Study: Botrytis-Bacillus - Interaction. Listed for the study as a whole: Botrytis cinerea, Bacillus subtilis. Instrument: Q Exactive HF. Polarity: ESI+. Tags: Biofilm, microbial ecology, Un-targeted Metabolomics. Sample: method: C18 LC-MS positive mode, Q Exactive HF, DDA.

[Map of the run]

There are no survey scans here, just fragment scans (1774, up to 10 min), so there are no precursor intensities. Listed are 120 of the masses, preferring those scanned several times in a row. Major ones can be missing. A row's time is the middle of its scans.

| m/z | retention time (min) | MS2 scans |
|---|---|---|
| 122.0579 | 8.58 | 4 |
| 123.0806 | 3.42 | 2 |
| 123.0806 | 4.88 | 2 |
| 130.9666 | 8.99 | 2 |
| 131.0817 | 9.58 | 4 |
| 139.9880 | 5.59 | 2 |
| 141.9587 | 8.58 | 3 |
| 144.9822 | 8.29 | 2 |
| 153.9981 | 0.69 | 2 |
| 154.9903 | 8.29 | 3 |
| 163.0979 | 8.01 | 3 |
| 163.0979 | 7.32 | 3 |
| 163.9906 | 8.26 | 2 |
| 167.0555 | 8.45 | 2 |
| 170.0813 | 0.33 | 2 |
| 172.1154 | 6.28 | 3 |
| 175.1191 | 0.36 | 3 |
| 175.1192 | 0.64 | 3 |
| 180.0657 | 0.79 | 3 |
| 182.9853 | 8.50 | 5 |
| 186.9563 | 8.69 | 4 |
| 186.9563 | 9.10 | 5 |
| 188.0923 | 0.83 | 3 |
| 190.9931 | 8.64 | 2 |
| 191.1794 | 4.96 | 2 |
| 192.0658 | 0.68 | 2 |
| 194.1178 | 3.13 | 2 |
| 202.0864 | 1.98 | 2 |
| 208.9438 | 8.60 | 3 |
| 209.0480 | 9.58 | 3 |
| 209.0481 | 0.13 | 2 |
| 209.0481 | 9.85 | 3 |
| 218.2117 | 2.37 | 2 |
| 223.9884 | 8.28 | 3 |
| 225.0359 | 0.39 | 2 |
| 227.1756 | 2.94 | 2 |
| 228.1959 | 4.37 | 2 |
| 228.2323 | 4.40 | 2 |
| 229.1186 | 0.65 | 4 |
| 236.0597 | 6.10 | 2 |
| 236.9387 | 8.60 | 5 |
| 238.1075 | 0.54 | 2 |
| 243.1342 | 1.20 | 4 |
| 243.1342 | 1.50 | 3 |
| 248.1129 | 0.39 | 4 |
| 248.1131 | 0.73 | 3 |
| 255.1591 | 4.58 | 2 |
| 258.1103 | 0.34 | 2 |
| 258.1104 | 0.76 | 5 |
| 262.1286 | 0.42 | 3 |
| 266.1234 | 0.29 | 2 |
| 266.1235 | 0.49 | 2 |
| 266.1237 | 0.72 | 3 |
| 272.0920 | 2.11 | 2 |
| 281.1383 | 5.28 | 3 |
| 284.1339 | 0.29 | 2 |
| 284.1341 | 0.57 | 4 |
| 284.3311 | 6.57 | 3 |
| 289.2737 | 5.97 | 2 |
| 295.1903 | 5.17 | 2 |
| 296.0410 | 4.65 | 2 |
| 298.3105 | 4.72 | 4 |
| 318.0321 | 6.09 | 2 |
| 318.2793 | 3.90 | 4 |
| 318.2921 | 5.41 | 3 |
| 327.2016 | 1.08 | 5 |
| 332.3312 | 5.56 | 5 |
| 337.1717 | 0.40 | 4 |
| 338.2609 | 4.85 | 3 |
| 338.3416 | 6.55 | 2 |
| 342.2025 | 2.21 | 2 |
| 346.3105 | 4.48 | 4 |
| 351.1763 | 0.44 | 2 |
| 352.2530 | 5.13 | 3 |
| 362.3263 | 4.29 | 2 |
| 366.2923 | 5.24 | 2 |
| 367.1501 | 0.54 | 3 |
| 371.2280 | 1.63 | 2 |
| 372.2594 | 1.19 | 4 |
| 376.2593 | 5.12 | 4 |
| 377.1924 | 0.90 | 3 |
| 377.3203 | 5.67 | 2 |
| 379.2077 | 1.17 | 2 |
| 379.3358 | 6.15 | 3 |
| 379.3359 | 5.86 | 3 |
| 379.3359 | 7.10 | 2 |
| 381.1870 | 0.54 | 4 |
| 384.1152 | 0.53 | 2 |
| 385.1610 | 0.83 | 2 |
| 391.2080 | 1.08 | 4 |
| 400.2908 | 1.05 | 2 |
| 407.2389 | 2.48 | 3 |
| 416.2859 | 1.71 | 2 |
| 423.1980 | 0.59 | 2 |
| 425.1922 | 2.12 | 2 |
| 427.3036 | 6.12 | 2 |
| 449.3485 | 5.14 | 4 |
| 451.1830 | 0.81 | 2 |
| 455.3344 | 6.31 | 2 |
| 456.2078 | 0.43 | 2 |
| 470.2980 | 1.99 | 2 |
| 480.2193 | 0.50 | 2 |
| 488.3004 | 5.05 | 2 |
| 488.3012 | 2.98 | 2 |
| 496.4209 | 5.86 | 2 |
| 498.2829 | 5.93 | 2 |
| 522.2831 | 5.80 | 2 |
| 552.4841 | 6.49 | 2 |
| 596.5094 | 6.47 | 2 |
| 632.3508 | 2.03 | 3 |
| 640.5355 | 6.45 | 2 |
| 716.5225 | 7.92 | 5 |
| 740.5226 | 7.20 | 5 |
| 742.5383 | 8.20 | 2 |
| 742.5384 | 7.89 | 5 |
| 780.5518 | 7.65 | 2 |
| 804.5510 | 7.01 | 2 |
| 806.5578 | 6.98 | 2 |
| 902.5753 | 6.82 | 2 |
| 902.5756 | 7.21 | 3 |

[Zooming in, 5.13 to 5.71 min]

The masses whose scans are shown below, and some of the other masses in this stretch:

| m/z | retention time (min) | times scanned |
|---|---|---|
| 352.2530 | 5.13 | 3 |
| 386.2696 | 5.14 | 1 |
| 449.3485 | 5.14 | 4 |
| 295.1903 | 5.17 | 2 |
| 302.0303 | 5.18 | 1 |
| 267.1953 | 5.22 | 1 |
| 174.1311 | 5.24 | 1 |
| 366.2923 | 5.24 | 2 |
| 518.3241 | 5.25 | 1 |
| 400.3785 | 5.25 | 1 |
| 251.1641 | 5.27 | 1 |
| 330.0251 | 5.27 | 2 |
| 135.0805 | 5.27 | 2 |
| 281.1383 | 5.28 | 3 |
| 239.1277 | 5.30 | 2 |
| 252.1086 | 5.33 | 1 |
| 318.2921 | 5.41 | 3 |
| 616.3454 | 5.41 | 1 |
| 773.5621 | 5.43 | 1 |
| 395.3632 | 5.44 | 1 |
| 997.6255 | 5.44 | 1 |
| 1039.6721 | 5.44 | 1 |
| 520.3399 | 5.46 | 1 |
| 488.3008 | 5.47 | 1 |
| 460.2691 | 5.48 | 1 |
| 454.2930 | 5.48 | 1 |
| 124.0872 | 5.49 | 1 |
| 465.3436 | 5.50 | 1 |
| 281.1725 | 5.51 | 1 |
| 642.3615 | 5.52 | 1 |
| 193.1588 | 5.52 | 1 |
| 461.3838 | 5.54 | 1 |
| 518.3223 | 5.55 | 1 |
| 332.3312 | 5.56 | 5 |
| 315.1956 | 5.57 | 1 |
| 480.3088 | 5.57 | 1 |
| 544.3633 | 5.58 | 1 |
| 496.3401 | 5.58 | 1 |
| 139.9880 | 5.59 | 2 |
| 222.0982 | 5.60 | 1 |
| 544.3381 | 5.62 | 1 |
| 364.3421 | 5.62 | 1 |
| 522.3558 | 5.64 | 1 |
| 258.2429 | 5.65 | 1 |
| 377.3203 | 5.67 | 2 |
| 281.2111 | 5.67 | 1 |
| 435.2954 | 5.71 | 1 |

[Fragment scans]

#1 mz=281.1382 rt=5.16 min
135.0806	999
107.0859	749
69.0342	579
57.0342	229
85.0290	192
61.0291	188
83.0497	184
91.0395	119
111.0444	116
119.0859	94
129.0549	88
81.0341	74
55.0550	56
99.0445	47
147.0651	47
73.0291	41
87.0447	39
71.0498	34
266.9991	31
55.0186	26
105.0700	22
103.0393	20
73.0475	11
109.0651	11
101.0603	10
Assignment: Composition C15H21O5+; not identified further. Estimated probability 1.00.
Ranked candidates for C15H22O6 [M+H-H2O]+:
- Cc1ccc(C2OC(CO)C(O)C(C(O)CO)O2)cc1C: 0.27
- Cc1ccc(C2OCC(O)C(C(O)C(O)CO)O2)cc1C: 0.09
- Cc1ccc(C2OCC(O)C(C(O)C(O)CO)O2)c(C)c1: 0.07
- other: 0.57
Fragment ions:
- 55.0550 = C4H7+
- 57.0342 = C3H5O+
- 61.0291 = C2H5O2+
- 69.0342 = C4H5O+
- 73.0291 = C3H5O2+
- 81.0341 = C5H5O+
- 83.0497 = C5H7O+
- 85.0290 = C4H5O2+
- 91.0395 = C3H7O3+
- 99.0445 = C5H7O2+
- 107.0859 = C8H11+
- 111.0444 = C6H7O2+
- 119.0859 = C9H11+
- 129.0549 = C6H9O3+
- 135.0806 = C9H11O+
- 147.0651 = C6H11O4+

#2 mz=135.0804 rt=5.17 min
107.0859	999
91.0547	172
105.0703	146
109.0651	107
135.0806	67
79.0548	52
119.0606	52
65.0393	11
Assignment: Composition C9H11O+; not identified further. Estimated probability 1.00. Class: Benzene and substituted derivatives.
Fragment ions:
- 79.0548 = C6H7+ loss of C3H4O
- 91.0547 = C7H7+ loss of C2H4O
- 105.0703 = C8H9+ loss of CH2O
- 107.0859 = C8H11+ loss of CO
- 109.0651 = C7H9O+ loss of C2H2
- 135.0806 = C9H11O+ precursor

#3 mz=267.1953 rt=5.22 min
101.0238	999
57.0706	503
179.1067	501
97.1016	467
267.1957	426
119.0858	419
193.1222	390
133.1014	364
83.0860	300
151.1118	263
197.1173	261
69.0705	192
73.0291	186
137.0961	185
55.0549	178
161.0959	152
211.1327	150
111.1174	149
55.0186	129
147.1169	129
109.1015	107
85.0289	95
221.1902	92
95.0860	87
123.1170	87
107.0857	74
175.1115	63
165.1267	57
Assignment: Composition C16H27O3+; not identified further. Estimated probability 1.00.
Fragment ions:
- 55.0186 = C3H3O+
- 55.0549 = C4H7+
- 57.0706 = C4H9+
- 69.0705 = C5H9+
- 73.0291 = C3H5O2+
- 83.0860 = C6H11+
- 85.0289 = C4H5O2+
- 95.0860 = C7H11+
- 97.1016 = C7H13+
- 101.0238 = C4H5O3+
- 107.0857 = C8H11+
- 109.1015 = C8H13+
- 111.1174 = C8H15+
- 119.0858 = C9H11+
- 123.1170 = C9H15+
- 133.1014 = C10H13+
- 137.0961 = C9H13O+
- 147.1169 = C11H15+
- 151.1118 = C10H15O+
- 179.1067 = C11H15O2+ loss of C5H12O
- 193.1222 = C12H17O2+ loss of C4H10O
- 197.1173 = C11H17O3+ loss of C5H10
- 211.1327 = C12H19O3+ loss of C4H8
- 221.1902 = C15H25O+ loss of CH2O2
- 267.1957 = C16H27O3+ precursor

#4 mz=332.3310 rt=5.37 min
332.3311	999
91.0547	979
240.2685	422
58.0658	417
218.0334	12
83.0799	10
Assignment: Benzyl-dimethyl-tetradecylammonium, CCCCCCCCCCCCCC[N+](C)(C)Cc1ccccc1 or a close isomer (C23H42N, [M]+). Estimated probability 0.97.
Fragment ions:
- 58.0658 = C3H8N+
- 91.0547 = C7H7+
- 240.2685 = C16H34N+ loss of C7H8
- 332.3311 = C23H42N+ precursor

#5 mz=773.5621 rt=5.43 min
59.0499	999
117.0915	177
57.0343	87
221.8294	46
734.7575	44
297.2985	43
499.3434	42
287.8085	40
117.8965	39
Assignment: Likely CC(O)COC(C)COC(C)COC(C)COC(C)COC(C)COC(C)COC(C)COC(C)COC(C)COC(C)COC(C)COC(C)CO (C39H80O14, [M+H]+). Estimated probability 0.76.
Ranked candidates for C39H80O14 [M+H]+:
- CC(O)COC(C)COC(C)COC(C)COC(C)COC(C)COC(C)COC(C)COC(C)COC(C)COC(C)COC(C)COC(C)CO: 0.76
- other: 0.24
Fragment ions:
- 57.0343 = C3H5O+
- 59.0499 = C3H7O+
- 117.0915 = C6H13O2+

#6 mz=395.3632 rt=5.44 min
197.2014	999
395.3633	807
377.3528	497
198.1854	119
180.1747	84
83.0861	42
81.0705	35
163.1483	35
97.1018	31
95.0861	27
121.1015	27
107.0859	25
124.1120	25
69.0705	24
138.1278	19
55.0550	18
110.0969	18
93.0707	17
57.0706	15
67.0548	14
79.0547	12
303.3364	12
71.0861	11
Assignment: Best ion formula, uncertain: C24H47N2O2+. Estimated probability 0.78.
Fragment ions:
- 83.0861 = C6H11+
- 180.1747 = C12H22N+
- 197.2014 = C12H25N2+
- 198.1854 = C12H24NO+
- 377.3528 = C24H45N2O+ loss of H2O
- 395.3633 = C24H47N2O2+ precursor

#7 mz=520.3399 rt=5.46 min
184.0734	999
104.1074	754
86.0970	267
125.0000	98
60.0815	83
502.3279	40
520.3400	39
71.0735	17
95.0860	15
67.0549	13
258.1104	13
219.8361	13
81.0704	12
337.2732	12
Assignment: [M+H]+ of LPC 18:2, C26H50NO7P (rule-based lipid annotation). Double-bond position and branching are not determined.
Fragment ions:
- 60.0815 = C3H10N+
- 86.0970 = C5H12N+
- 104.1074 = C5H14NO+
- 125.0000 = C2H6O4P+
- 184.0734 = C5H15NO4P+
- 520.3400 = C26H51NO7P+ precursor

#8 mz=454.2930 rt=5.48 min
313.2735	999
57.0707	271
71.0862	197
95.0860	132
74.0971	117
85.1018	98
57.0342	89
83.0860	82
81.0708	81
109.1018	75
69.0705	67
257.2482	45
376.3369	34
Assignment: [M+H]+ of LPE 16:0, C21H44NO7P (rule-based lipid annotation). Branching and the place of the chain on the backbone are not determined.
Fragment ions:
- 57.0342 = C3H5O+
- 57.0707 = C4H9+
- 69.0705 = C5H9+
- 71.0862 = C5H11+
- 74.0971 = C4H12N+
- 81.0708 = C6H9+
- 83.0860 = C6H11+
- 85.1018 = C6H13+
- 95.0860 = C7H11+
- 109.1018 = C8H13+
- 257.2482 = C16H33O2+

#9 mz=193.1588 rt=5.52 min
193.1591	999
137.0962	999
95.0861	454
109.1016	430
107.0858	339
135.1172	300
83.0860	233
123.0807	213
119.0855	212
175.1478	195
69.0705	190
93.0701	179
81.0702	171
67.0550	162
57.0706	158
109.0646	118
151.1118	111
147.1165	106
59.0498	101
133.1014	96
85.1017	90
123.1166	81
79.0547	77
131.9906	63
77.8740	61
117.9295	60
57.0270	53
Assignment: C13H21O+; most likely C13H20O as [M+H]+. No structure assigned. Estimated probability 0.79.
Ranked candidates for C13H20O [M+H]+:
- beta-ionone, CC(=O)C=CC1=C(C)CCCC1(C)C: 0.29
- 2-methyl-3-(2,6,6-trimethylcyclohex-2-en-1-yl)prop-2-enal, CC(C=O)=CC1C(C)=CCCC1(C)C: 0.04
- 3a,6-dimethyl-6a-propan-2-yl-3,4-dihydro-1H-pentalen-2-one, CC1=CCC2(C)CC(=O)CC12C(C)C: 0.04
- CC(C)=C1CCC2(C)CC(=O)CC12C: 0.03
- other: 0.60
Fragment ions:
- 57.0706 = C4H9+
- 59.0498 = C3H7O+
- 67.0550 = C5H7+
- 69.0705 = C5H9+
- 79.0547 = C6H7+
- 81.0702 = C6H9+
- 83.0860 = C6H11+
- 85.1017 = C6H13+
- 93.0701 = C7H9+
- 95.0861 = C7H11+ loss of C6H10O
- 107.0858 = C8H11+ loss of C5H10O
- 109.0646 = C7H9O+ loss of C6H12
- 109.1016 = C8H13+ loss of C5H8O
- 119.0855 = C9H11+ loss of C4H10O
- 123.0807 = C8H11O+ loss of C5H10
- 123.1166 = C9H15+ loss of C4H6O
- 133.1014 = C10H13+ loss of C3H8O
- 135.1172 = C10H15+ loss of C3H6O
- 137.0962 = C9H13O+ loss of C4H8
- 147.1165 = C11H15+ loss of C2H6O
- 151.1118 = C10H15O+ loss of C3H6
- 175.1478 = C13H19+ loss of H2O
- 193.1591 = C13H21O+ precursor

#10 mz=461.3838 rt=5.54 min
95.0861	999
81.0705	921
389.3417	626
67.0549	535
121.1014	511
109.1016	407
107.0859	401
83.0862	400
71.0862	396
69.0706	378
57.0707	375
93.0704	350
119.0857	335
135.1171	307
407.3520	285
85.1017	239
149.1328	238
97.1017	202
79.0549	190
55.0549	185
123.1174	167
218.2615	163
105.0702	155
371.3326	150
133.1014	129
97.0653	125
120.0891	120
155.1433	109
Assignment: C26H53O6+; most likely C26H52O6 as [M+H]+. No structure assigned. Estimated probability 0.95.
Ranked candidates for C26H52O6 [M+H]+:
- CCCCCCCCCC(O)C(O)CCC(O)C(O)CCCCCCCCCCC(=O)O (in silico): 0.09
- 2,16,17,21-tetrahydroxyhexacosanoic acid, CCCCCC(O)CCCC(O)C(O)CCCCCCCCCCCCCC(O)C(=O)O: 0.05
- other: 0.86
Fragment ions:
- 55.0549 = C4H7+
- 57.0707 = C4H9+
- 67.0549 = C5H7+
- 69.0706 = C5H9+
- 71.0862 = C5H11+
- 79.0549 = C6H7+
- 81.0705 = C6H9+
- 83.0862 = C6H11+
- 85.1017 = C6H13+
- 93.0704 = C7H9+
- 95.0861 = C7H11+
- 97.0653 = C6H9O+
- 97.1017 = C7H13+
- 105.0702 = C8H9+
- 107.0859 = C8H11+
- 109.1016 = C8H13+
- 119.0857 = C9H11+
- 121.1014 = C9H13+
- 123.1174 = C9H15+
- 133.1014 = C10H13+
- 135.1171 = C10H15+
- 149.1328 = C11H17+
- 155.1433 = C10H19O+
- 371.3326 = C26H43O+
- 389.3417 = C26H45O2+
- 407.3520 = C26H47O3+ loss of 3 H2O

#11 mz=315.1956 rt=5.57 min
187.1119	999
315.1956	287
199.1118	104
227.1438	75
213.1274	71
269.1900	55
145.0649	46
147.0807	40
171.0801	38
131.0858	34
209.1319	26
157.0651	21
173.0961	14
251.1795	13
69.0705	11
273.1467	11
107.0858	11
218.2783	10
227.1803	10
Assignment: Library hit: 1,4a-dimethyl-9-oxo-7-propan-2-yl-3,4,10,10a-tetrahydro-2H-phenanthrene-1-carboxylic acid; C20H26O3; [M+H]+; c12ccc(C(C)C)cc1C(=O)CC1C(C)(C(=O)O)CCCC21C. Regioisomers cannot be ruled out by MS2.
Fragment ions:
- 131.0858 = C10H11+
- 145.0649 = C10H9O+
- 147.0807 = C10H11O+
- 171.0801 = C12H11O+
- 173.0961 = C12H13O+
- 187.1119 = C13H15O+
- 199.1118 = C14H15O+
- 213.1274 = C15H17O+
- 227.1438 = C16H19O+ loss of C4H8O2
- 227.1803 = C17H23+ loss of C3H4O3
- 251.1795 = C19H23+ loss of CH2O2 + H2O
- 269.1900 = C19H25O+ loss of CH2O2
- 315.1956 = C20H27O3+ precursor

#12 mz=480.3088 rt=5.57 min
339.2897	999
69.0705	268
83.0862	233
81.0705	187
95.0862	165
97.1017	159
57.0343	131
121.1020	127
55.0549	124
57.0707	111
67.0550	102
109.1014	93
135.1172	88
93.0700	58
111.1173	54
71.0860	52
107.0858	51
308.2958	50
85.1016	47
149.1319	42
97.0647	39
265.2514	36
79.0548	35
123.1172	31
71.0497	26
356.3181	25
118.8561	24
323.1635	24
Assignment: Lipid: LPE 18:1 (C23H46NO7P, [M+H]+). Double-bond position and branching are not determined.
Fragment ions:
- 55.0549 = C4H7+
- 57.0343 = C3H5O+
- 57.0707 = C4H9+
- 67.0550 = C5H7+
- 69.0705 = C5H9+
- 71.0860 = C5H11+
- 81.0705 = C6H9+
- 83.0862 = C6H11+
- 85.1016 = C6H13+
- 93.0700 = C7H9+
- 95.0862 = C7H11+
- 97.1017 = C7H13+
- 107.0858 = C8H11+
- 109.1014 = C8H13+
- 111.1173 = C8H15+
- 121.1020 = C9H13+
- 135.1172 = C10H15+
- 308.2958 = C20H38NO+
- 339.2897 = C21H39O3+

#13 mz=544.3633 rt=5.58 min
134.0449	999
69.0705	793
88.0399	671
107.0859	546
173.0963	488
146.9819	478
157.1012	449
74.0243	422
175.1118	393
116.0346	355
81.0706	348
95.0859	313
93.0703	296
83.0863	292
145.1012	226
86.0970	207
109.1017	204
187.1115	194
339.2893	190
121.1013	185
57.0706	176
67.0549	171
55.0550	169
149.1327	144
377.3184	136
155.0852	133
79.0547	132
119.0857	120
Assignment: C32H50NO6+; most likely C32H49NO6 as [M+H]+. No structure assigned. Estimated probability 0.94. Class: Steroids and steroid derivatives.
Fragment ions:
- 55.0550 = C4H7+
- 57.0706 = C4H9+
- 67.0549 = C5H7+
- 69.0705 = C5H9+
- 74.0243 = C2H4NO2+
- 79.0547 = C6H7+
- 81.0706 = C6H9+
- 83.0863 = C6H11+
- 86.0970 = C5H12N+
- 88.0399 = C3H6NO2+
- 93.0703 = C7H9+
- 95.0859 = C7H11+
- 107.0859 = C8H11+
- 109.1017 = C8H13+
- 116.0346 = C4H6NO3+
- 119.0857 = C9H11+
- 121.1013 = C9H13+
- 134.0449 = C4H8NO4+
- 145.1012 = C11H13+
- 149.1327 = C11H17+
- 155.0852 = C12H11+
- 157.1012 = C12H13+
- 173.0963 = C12H13O+
- 175.1118 = C12H15O+
- 187.1115 = C13H15O+
- 339.2893 = C21H39O3+

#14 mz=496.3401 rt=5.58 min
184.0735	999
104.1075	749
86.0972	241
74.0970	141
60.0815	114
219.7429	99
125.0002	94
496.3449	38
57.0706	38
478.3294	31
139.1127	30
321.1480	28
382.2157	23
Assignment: Fragments are those of a lysophosphatidylcholine. Mass fits LPC 16:0, C24H50NO7P, as [M+H]+. Branching and the place of the chain on the backbone are not determined.
Fragment ions:
- 60.0815 = C3H10N+
- 74.0970 = C4H12N+
- 86.0972 = C5H12N+
- 104.1075 = C5H14NO+
- 125.0002 = C2H6O4P+
- 184.0735 = C5H15NO4P+
- 496.3449 = C24H51NO7P+ precursor

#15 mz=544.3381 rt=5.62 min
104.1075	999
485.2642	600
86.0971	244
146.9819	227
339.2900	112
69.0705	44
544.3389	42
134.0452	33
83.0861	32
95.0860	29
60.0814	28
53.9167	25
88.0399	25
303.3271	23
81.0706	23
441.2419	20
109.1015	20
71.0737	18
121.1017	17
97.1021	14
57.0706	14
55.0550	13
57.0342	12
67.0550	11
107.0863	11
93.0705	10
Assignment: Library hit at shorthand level: LPC 18:1 | C26H52NO7P | [M+Na]+. Double-bond position and branching are not determined.
Fragment ions:
- 81.0706 = C6H9+
- 83.0861 = C6H11+
- 86.0971 = C5H12N+
- 95.0860 = C7H11+
- 97.1021 = C7H13+
- 104.1075 = C5H14NO+
- 109.1015 = C8H13+
- 146.9819 = C2H5NaO4P+
- 339.2900 = C21H39O3+
- 485.2642 = C23H43NaO7P+ loss of C3H9N
- 544.3389 = C26H52NNaO7P+ precursor

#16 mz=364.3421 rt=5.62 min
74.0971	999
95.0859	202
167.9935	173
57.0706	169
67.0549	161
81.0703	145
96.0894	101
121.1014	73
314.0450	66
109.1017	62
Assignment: Low-mass fragments fit 121.1014 C9H13+, 109.1017 C8H13+, 95.0859 C7H11+, 81.0703 C6H9+, 74.0971 C4H12N+, 67.0549 C5H7+. No confident formula. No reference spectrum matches.

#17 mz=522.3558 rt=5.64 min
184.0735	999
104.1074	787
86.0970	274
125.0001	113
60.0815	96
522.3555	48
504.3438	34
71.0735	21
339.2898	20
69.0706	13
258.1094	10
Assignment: Elutes with scan 15, and the two masses fit one molecule, C26H52NO7P, as [M+Na]+ there and [M+H]+ here. lysophosphatidylcholine; LPC 18:1; C26H52NO7P; [M+H]+.
Fragment ions:
- 60.0815 = C3H10N+
- 86.0970 = C5H12N+
- 104.1074 = C5H14NO+
- 125.0001 = C2H6O4P+
- 184.0735 = C5H15NO4P+
- 522.3555 = C26H53NO7P+ precursor

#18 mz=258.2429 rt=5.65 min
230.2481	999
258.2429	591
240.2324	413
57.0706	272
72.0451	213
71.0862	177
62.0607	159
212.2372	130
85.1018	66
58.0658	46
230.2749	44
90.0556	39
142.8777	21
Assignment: C15H32NO2+; most likely C15H31NO2 as [M+H]+. No structure assigned. Estimated probability 0.93.
Ranked candidates for C15H31NO2 [M+H]+:
- CCCCCCCCCCCCN(C=O)CCO (in silico): 0.20
- other: 0.80
Fragment ions:
- 57.0706 = C4H9+
- 58.0658 = C3H8N+
- 62.0607 = C2H8NO+
- 71.0862 = C5H11+
- 72.0451 = C3H6NO+
- 85.1018 = C6H13+
- 212.2372 = C14H30N+ loss of CH2O2
- 230.2481 = C14H32NO+ loss of CO
- 240.2324 = C15H30NO+ loss of H2O
- 258.2429 = C15H32NO2+ precursor

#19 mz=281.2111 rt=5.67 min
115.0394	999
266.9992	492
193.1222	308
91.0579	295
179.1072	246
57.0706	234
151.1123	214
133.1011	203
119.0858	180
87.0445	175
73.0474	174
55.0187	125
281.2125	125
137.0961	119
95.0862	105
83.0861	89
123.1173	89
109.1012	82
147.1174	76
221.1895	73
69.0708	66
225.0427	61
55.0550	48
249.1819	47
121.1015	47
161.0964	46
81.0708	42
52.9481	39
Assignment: Composition C17H29O3+; not identified further. Estimated probability 0.98.
Fragment ions:
- 55.0187 = C3H3O+
- 55.0550 = C4H7+
- 57.0706 = C4H9+
- 69.0708 = C5H9+
- 81.0708 = C6H9+
- 83.0861 = C6H11+
- 87.0445 = C4H7O2+
- 95.0862 = C7H11+
- 109.1012 = C8H13+
- 115.0394 = C5H7O3+
- 119.0858 = C9H11+
- 121.1015 = C9H13+
- 123.1173 = C9H15+
- 133.1011 = C10H13+
- 137.0961 = C9H13O+
- 147.1174 = C11H15+
- 151.1123 = C10H15O+
- 179.1072 = C11H15O2+
- 193.1222 = C12H17O2+ loss of C5H12O
- 281.2125 = C17H29O3+ precursor

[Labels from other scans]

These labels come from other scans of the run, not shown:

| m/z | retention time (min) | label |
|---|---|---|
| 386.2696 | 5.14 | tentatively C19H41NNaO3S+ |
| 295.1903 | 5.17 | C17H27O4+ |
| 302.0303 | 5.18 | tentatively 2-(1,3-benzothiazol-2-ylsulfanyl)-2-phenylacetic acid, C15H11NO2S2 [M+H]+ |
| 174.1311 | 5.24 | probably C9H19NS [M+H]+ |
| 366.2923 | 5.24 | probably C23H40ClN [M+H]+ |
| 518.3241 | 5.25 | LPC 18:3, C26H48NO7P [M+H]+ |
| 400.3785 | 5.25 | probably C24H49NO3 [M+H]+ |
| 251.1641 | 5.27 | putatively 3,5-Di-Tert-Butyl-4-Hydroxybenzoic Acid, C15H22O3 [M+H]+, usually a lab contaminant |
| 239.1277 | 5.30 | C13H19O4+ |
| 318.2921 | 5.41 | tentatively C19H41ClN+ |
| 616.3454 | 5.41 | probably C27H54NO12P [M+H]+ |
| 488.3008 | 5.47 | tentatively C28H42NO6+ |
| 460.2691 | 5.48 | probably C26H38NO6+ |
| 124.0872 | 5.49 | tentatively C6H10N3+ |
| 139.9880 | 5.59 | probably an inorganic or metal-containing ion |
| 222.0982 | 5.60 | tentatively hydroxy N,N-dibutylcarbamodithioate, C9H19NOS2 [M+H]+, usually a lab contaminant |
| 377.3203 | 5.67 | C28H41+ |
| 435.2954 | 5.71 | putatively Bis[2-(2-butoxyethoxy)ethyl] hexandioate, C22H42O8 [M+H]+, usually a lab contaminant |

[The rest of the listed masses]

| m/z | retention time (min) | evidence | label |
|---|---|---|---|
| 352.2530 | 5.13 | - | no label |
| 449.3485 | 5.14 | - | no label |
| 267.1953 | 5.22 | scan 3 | C16H27O3+ |
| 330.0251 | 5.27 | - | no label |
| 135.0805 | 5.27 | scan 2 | C9H11O+ |
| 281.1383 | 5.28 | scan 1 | C15H21O5+ |
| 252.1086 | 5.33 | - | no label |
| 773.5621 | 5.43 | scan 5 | likely CC(O)COC(C)COC(C)COC(C)COC(C)COC(C)COC(C)COC(C)COC(C)COC(C)COC(C)COC(C)COC(C)CO, C39H80O14 [M+H]+, usually a lab contaminant |
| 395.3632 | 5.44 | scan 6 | tentatively C24H47N2O2+ |
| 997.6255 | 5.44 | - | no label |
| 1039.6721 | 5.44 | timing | probably [2M+H]+ of the molecule that gives 520.3399 (LPC 18:2) |
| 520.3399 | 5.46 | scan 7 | LPC 18:2, C26H50NO7P [M+H]+ |
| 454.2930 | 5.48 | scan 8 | LPE 16:0, C21H44NO7P [M+H]+ |
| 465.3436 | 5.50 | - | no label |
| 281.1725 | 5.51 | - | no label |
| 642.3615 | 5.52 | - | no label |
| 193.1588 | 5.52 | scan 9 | probably C13H20O [M+H]+ |
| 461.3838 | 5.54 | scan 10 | probably C26H52O6 [M+H]+ |
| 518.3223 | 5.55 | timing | probably [M+Na]+ of the molecule that gives 496.3401 (LPC 16:0) |
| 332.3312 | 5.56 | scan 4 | Benzyl-dimethyl-tetradecylammonium or an isomer, C23H42N [M]+, usually a lab contaminant |
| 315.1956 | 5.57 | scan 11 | putatively 1,4a-dimethyl-9-oxo-7-propan-2-yl-3,4,10,10a-tetrahydro-2H-phenanthrene-1-carboxylic acid, C20H26O3 [M+H]+ |
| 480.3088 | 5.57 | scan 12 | LPE 18:1, C23H46NO7P [M+H]+ |
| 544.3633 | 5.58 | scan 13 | probably C32H49NO6 [M+H]+ |
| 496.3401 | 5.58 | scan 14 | LPC 16:0, C24H50NO7P [M+H]+ |
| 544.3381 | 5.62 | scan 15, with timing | probably [M+Na]+ of the molecule that gives 522.3558 (LPC 18:1) |
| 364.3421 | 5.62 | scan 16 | no label |
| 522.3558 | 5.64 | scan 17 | LPC 18:1, C26H52NO7P [M+H]+ |
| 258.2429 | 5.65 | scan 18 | probably C15H31NO2 [M+H]+ |
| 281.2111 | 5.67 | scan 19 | C17H29O3+ |

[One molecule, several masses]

- At 5.46 min, 2 masses probably come from one molecule, LPC 18:2 (C26H50NO7P): 520.3399 [M+H]+ and 1039.6721 [2M+H]+.
- At 5.58 min, 2 masses probably come from one molecule, LPC 16:0 (C24H50NO7P): 496.3401 [M+H]+ and 518.3223 [M+Na]+.
- At 5.64 min, 2 masses probably come from one molecule, LPC 18:1 (C26H52NO7P): 522.3558 [M+H]+ and 544.3381 [M+Na]+.